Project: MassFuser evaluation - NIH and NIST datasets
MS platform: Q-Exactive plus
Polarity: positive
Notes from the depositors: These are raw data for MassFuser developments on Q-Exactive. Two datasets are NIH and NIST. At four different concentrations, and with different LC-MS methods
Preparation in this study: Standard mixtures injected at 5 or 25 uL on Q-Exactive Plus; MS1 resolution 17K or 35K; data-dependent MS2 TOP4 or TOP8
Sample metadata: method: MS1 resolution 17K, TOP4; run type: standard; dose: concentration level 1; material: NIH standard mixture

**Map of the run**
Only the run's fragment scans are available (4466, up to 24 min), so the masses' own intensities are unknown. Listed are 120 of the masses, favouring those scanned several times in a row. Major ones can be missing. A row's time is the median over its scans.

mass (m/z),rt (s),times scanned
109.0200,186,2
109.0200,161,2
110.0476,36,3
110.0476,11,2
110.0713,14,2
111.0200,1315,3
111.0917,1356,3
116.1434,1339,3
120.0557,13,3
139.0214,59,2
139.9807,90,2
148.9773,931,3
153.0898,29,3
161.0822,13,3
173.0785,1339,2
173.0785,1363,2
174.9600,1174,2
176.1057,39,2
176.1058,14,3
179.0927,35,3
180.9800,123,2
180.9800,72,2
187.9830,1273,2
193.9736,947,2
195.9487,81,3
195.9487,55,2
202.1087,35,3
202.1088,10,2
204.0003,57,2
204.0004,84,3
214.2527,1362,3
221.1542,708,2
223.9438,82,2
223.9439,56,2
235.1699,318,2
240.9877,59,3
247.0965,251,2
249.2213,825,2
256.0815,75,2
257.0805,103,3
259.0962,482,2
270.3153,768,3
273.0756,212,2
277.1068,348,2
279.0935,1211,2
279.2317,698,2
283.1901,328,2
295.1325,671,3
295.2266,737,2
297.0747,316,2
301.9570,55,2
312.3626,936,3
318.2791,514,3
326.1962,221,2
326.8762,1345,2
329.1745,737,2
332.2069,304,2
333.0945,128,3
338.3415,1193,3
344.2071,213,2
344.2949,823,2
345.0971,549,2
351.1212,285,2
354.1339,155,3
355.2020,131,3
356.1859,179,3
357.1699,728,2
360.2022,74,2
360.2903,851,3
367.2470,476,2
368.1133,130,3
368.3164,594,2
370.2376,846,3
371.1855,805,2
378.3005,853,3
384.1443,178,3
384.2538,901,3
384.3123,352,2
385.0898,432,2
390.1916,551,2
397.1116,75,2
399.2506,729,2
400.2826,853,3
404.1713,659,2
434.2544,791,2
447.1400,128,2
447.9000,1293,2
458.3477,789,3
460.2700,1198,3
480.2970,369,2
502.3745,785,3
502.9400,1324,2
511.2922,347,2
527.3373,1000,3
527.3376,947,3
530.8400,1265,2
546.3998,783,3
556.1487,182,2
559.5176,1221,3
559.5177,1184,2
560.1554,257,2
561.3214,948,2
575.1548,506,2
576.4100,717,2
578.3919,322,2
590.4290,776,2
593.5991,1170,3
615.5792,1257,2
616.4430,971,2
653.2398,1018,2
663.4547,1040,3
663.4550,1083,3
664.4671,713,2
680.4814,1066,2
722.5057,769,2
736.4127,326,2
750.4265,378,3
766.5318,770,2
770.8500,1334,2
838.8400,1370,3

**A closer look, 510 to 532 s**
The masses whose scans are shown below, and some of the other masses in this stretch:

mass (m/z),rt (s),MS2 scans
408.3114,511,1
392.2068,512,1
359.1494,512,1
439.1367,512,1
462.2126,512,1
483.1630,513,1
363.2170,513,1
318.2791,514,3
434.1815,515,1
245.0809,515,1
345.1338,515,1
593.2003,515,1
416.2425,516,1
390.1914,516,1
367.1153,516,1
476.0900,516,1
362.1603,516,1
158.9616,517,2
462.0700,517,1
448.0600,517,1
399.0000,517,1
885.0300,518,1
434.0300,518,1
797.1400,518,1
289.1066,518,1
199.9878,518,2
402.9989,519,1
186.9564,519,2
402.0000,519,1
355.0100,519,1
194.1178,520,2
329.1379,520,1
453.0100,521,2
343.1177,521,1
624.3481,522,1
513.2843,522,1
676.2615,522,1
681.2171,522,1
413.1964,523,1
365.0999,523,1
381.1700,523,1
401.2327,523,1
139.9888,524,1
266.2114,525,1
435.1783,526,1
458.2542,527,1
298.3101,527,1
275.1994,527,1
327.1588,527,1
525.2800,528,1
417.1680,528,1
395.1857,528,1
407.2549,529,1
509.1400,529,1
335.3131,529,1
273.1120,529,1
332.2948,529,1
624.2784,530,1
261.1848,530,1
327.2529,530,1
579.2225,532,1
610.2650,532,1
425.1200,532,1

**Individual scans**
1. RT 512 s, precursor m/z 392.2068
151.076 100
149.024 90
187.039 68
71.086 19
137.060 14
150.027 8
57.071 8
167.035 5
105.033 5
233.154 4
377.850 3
Ion formula probably C21H30NO6+.

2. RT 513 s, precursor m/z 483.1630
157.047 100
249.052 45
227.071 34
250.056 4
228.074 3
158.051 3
Likely formula C24H28O9 ([M+Na]+, ion C24H28NaO9+). Class: Coumarins and derivatives.

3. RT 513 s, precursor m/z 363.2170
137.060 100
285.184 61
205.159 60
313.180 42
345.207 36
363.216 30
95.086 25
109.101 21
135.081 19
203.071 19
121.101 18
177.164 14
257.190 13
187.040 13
Likely formula C21H30O5 ([M+H]+, ion C21H31O5+).

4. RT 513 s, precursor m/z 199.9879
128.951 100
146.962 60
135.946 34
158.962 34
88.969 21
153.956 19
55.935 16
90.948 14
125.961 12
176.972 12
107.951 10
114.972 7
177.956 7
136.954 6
Reads as inorganic or metal-containing ion.

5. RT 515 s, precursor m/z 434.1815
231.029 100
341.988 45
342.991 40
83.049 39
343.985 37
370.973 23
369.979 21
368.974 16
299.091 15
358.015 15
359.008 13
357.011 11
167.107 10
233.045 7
Composition C22H28NO8+; not identified further. Another ion of the same compound would help confirm this. Much of the strong signal is not assigned to this ion.

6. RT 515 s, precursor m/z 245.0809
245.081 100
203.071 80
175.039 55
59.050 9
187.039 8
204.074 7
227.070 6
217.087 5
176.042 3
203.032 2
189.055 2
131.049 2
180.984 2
Composition C14H13O4+; not identified further. Class: Coumarins and derivatives.

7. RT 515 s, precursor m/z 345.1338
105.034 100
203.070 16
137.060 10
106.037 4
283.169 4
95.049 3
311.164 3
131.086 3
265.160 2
Likely formula C19H20O6 ([M+H]+, ion C19H21O6+).

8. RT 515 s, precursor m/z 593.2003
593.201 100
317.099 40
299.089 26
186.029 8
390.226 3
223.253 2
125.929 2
Formula candidates: C25H38O14P+, score 0.19. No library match.

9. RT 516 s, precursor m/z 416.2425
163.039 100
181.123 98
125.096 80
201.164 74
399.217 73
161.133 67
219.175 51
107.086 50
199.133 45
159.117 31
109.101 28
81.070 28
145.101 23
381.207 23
Likely formula C24H30O5 ([M+NH4]+, ion C24H34NO5+).

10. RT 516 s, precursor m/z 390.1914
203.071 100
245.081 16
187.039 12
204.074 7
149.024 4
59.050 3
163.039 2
Composition C21H28NO6+; not identified further. Class: Coumarins and derivatives.

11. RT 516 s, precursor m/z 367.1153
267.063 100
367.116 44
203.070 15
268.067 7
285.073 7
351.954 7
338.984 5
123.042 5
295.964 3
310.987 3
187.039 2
Composition C19H20NaO6+; not identified further. Class: Coumarins and derivatives.

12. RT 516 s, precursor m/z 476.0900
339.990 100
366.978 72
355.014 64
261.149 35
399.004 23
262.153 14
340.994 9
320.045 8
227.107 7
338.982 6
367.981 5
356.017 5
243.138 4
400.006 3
Likely formula C20H20Cl2O8 ([M+NH4]+, ion C20H24Cl2NO8+). Class: Benzene and substituted derivatives.
Candidates for C20H20Cl2O8 [M+NH4]+, with the chance of each: CCCOC(=O)c1c(O)c(Cl)c(C)c(Cl)c1Oc1c(OC)cc(O)cc1C(=O)OC (in silico) (0.18) | not listed (0.82)

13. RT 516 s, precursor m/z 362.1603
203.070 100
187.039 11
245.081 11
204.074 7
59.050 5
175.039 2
[M+NH4]+ of Lasepitin (C19H20O6); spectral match. CC=C(C)C(=O)OC1c2c(ccc3ccc(=O)oc23)OC(C)(C)C1O. Compound class: Coumarins and derivatives.

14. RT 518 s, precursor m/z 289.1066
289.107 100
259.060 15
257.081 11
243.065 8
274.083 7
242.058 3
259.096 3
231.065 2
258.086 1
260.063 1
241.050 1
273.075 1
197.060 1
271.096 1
Putatively 5,10-dimethoxy-2,2-dimethylpyrano[3,2-g]chromen-8-one (C16H16O5, [M+H]+): COc1c2c(c(OC)c3oc(=O)ccc13)OC(C)(C)C=C2. Class: Phenylpropanoids and polyketides / Coumarins and derivatives.

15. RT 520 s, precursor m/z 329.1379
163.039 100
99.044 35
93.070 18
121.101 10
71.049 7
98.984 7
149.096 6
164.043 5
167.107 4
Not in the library, but it fragments like 7-[(E)-3-methyl-4-(4-methyl-5-oxo-2H-furan-2-yl)but-2-enoxy]chromen-2-one (CC(=CCOc1ccc2ccc(=O)oc2c1)CC1C=C(C)C(=O)O1) offset by +2.0157 = +H2. That gives C19H20O5 ([M+H]+). Likely change: two more hydrogens (a reduced form). The scaffold is a hypothesis.

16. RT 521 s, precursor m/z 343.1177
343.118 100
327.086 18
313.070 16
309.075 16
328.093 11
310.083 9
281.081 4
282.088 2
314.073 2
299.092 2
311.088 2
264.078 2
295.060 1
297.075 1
[M+H]+ of C19H18O6: Scutellarein tetramethyl ether, COc1ccc(-c2cc(=O)c3c(OC)c(OC)c(OC)cc3o2)cc1, or an isomer much like it. Class: Flavonoids.
Candidates for C19H18O6 [M+H]+, with the chance of each: Scutellarein tetramethyl ether, COc1ccc(-c2cc(=O)c3c(OC)c(OC)c(OC)cc3o2)cc1 (0.39) | 2-(4-hydroxy-3-methylphenyl)-5,6,7-trimethoxychromen-4-one, COc1cc2oc(-c3ccc(O)c(C)c3)cc(=O)c2c(OC)c1OC (0.03) | not listed (0.58)

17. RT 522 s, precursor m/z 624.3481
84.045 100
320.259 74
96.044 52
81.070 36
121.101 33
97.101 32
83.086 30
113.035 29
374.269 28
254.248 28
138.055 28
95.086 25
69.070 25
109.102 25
Low-mass fragments fit 121.101 C9H13+, 97.101 C7H13+, 96.044 C5H6NO+, 84.045 C4H6NO+, 81.070 C6H9+. Formula: undetermined. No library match.

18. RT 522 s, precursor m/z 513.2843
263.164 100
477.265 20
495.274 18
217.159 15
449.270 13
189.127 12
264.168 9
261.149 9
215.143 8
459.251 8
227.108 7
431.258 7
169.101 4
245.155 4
Precursor loses H2O to 495.274, CH2O2 + H2O to 449.270. Likely formula C30H40O7 ([M+H]+, ion C30H41O7+).

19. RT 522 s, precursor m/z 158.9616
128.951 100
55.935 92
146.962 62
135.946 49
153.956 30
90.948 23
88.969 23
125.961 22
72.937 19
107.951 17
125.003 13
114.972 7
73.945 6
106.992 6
Reads as salt cluster ion.

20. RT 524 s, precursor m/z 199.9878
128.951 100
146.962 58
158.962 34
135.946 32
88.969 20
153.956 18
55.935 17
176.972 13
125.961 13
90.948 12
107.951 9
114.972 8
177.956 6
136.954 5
Reads as inorganic or metal-containing ion.

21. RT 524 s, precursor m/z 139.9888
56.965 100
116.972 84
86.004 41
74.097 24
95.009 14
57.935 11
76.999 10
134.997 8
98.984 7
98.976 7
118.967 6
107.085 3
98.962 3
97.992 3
Reads as inorganic or metal-containing ion.

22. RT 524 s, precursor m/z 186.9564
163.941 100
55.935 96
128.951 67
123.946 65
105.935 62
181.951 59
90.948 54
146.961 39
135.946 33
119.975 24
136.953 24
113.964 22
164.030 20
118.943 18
Reads as inorganic or metal-containing ion.

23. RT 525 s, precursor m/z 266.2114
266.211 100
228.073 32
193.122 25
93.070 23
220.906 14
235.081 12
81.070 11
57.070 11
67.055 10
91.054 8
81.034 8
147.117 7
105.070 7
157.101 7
Likely formula C16H27NO2 ([M+H]+, ion C16H28NO2+).

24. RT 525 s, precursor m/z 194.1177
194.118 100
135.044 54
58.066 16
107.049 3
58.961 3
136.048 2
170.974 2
Precursor loses C3H9N to 135.044. [M]+ of C11H16NO2; best candidate, uncertain: (4-carboxyphenyl)methyl-trimethylazanium, C[N+](C)(C)Cc1ccc(C(=O)O)cc1.
Candidates for C11H16NO2 [M]+, with the chance of each: (4-carboxyphenyl)methyl-trimethylazanium, C[N+](C)(C)Cc1ccc(C(=O)O)cc1 (0.57) | (3-carboxyphenyl)methyl-trimethylazanium, C[N+](C)(C)Cc1cccc(C(=O)O)c1 (0.06) | not listed (0.37)

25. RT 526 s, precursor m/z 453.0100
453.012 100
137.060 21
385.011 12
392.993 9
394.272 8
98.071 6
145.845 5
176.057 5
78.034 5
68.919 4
Low-mass fragments fit 137.060 C8H9O2+, 98.071 C4H8N3+, 78.034 C5H4N+. Formula: undetermined. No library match.

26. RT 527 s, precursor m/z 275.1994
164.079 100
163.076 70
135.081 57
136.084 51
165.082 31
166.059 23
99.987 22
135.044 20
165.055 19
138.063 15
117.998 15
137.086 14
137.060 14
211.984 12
Low-mass fragments fit 135.081 C9H11O+. Formula: undetermined. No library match.

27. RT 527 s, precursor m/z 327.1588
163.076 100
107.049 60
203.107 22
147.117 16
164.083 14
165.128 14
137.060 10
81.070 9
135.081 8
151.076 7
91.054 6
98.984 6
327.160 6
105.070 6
Composition C20H23O4+; not identified further. Class: Dibenzylbutane lignans.

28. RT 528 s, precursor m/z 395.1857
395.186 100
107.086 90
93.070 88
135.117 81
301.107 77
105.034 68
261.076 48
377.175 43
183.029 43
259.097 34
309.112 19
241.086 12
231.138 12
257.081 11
Composition C24H27O5+; not identified further.

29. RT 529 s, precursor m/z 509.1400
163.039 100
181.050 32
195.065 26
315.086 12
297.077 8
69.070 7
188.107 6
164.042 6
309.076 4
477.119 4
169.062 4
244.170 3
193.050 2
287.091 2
Low-mass fragments fit 69.070 C5H9+. Formula candidates: C22H25N2O12+, score 0.78. If right, neutral C22H24N2O12, [M+H]+. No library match.

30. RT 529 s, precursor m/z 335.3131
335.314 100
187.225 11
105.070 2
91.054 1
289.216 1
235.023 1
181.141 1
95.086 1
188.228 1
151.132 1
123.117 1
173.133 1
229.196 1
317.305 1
Low-mass fragments fit 123.117 C9H15+, 105.070 C8H9+, 95.086 C7H11+, 91.054 C7H7+. Formula: undetermined. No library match.

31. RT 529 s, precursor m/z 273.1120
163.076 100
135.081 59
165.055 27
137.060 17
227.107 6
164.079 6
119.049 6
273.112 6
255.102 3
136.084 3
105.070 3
Putatively Angolensin (r) (C16H16O4, [M+H]+): COc1ccc(C(C)C(=O)c2ccc(O)cc2O)cc1

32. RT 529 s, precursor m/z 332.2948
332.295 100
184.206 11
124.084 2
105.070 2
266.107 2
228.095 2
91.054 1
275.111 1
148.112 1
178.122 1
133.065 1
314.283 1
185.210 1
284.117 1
Composition C22H38NO+; not identified further.
Candidates for C22H37NO [M+H]+, with the chance of each: 1-methyl-5-nonyl-2-(2-phenylethyl)pyrrolidin-3-ol, CCCCCCCCCC1CC(O)C(CCc2ccccc2)N1C (0.19) | CCCCCCCCCCC1CC(O)C(Cc2ccccc2)N1C (in silico) (0.13) | not listed (0.68)

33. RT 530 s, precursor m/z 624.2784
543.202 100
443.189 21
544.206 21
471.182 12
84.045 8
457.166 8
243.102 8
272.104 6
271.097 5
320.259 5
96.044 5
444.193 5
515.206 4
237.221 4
Composition C34H42NO10+; not identified further.

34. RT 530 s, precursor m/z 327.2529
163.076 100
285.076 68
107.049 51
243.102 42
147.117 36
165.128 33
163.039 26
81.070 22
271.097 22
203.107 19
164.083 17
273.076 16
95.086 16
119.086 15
Ion formula probably C19H35O4+.

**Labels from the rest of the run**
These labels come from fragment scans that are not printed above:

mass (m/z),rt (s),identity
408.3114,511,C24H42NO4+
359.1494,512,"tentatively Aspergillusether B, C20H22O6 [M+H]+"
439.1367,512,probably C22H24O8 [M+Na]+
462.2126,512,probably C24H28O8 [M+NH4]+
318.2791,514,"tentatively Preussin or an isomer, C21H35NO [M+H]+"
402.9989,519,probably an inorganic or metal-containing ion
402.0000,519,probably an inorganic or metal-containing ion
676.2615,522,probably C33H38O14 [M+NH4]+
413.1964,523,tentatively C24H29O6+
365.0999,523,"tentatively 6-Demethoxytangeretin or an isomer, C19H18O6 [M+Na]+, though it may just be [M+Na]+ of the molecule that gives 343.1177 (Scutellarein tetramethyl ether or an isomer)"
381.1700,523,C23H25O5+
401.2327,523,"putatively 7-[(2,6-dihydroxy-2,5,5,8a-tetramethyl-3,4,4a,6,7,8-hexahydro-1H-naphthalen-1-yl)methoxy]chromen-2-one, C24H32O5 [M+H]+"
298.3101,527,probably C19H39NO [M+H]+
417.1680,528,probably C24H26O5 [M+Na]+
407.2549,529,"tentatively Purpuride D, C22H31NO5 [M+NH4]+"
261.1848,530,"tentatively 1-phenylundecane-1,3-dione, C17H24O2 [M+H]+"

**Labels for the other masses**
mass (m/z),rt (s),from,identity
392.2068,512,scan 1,tentatively C21H30NO6+
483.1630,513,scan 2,probably C24H28O9 [M+Na]+
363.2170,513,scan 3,probably C21H30O5 [M+H]+
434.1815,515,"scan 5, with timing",probably [M+NH4]+ of the molecule that gives 439.1367 (C22H24O8)
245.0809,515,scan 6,C14H13O4+
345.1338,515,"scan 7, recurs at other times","probably C19H20O6 [M+H]+ (perhaps background, or a peak's tail)"
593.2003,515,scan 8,unknown
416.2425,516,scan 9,probably C24H30O5 [M+NH4]+
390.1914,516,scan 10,C21H28NO6+
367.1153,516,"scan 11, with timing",probably [M+Na]+ of the molecule that gives 362.1603 (putatively Lasepitin)
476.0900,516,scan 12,probably C20H20Cl2O8 [M+NH4]+
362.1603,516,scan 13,"putatively Lasepitin, C19H20O6 [M+NH4]+"
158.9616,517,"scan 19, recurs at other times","probably a salt cluster ion (perhaps background, or a peak's tail)"
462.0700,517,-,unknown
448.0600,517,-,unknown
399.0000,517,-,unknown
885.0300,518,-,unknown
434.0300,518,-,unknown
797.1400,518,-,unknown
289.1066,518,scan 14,"putatively 5,10-dimethoxy-2,2-dimethylpyrano[3,2-g]chromen-8-one, C16H16O5 [M+H]+"
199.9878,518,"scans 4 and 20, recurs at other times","probably an inorganic or metal-containing ion (perhaps background, or a peak's tail)"
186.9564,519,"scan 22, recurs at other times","probably an inorganic or metal-containing ion (perhaps background, or a peak's tail)"
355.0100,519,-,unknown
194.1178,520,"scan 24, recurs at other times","tentatively (4-carboxyphenyl)methyl-trimethylazanium, C11H16NO2 [M]+, usually a lab contaminant (perhaps background, or a peak's tail)"
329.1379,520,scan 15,probably C19H20O5 [M+H]+
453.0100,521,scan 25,unknown
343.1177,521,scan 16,"Scutellarein tetramethyl ether or an isomer, C19H18O6 [M+H]+"
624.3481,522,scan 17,unknown
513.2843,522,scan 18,probably C30H40O7 [M+H]+
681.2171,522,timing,probably [M+Na]+ of the molecule that gives 676.2615 (C33H38O14)
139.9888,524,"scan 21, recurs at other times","probably an inorganic or metal-containing ion (perhaps background, or a peak's tail)"
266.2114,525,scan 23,probably C16H27NO2 [M+H]+
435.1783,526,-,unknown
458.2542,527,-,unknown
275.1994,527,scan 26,unknown
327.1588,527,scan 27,C20H23O4+
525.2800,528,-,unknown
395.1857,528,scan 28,C24H27O5+
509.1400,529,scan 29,unknown
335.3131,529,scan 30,unknown
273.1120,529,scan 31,"putatively Angolensin (r), C16H16O4 [M+H]+"
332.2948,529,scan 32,C22H38NO+
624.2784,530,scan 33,C34H42NO10+
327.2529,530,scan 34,tentatively C19H35O4+
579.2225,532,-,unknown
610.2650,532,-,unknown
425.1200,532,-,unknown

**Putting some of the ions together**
- At 512 s, 2 masses probably come from one molecule, C22H24O8: 439.1367 [M+Na]+ and 434.1815 [M+NH4]+.
- At 516 s, 2 masses probably come from one molecule, putatively Lasepitin (C19H20O6): 362.1603 [M+NH4]+ and 367.1153 [M+Na]+.
- At 522 s, 2 masses probably come from one molecule, C33H38O14: 676.2615 [M+NH4]+ and 681.2171 [M+Na]+.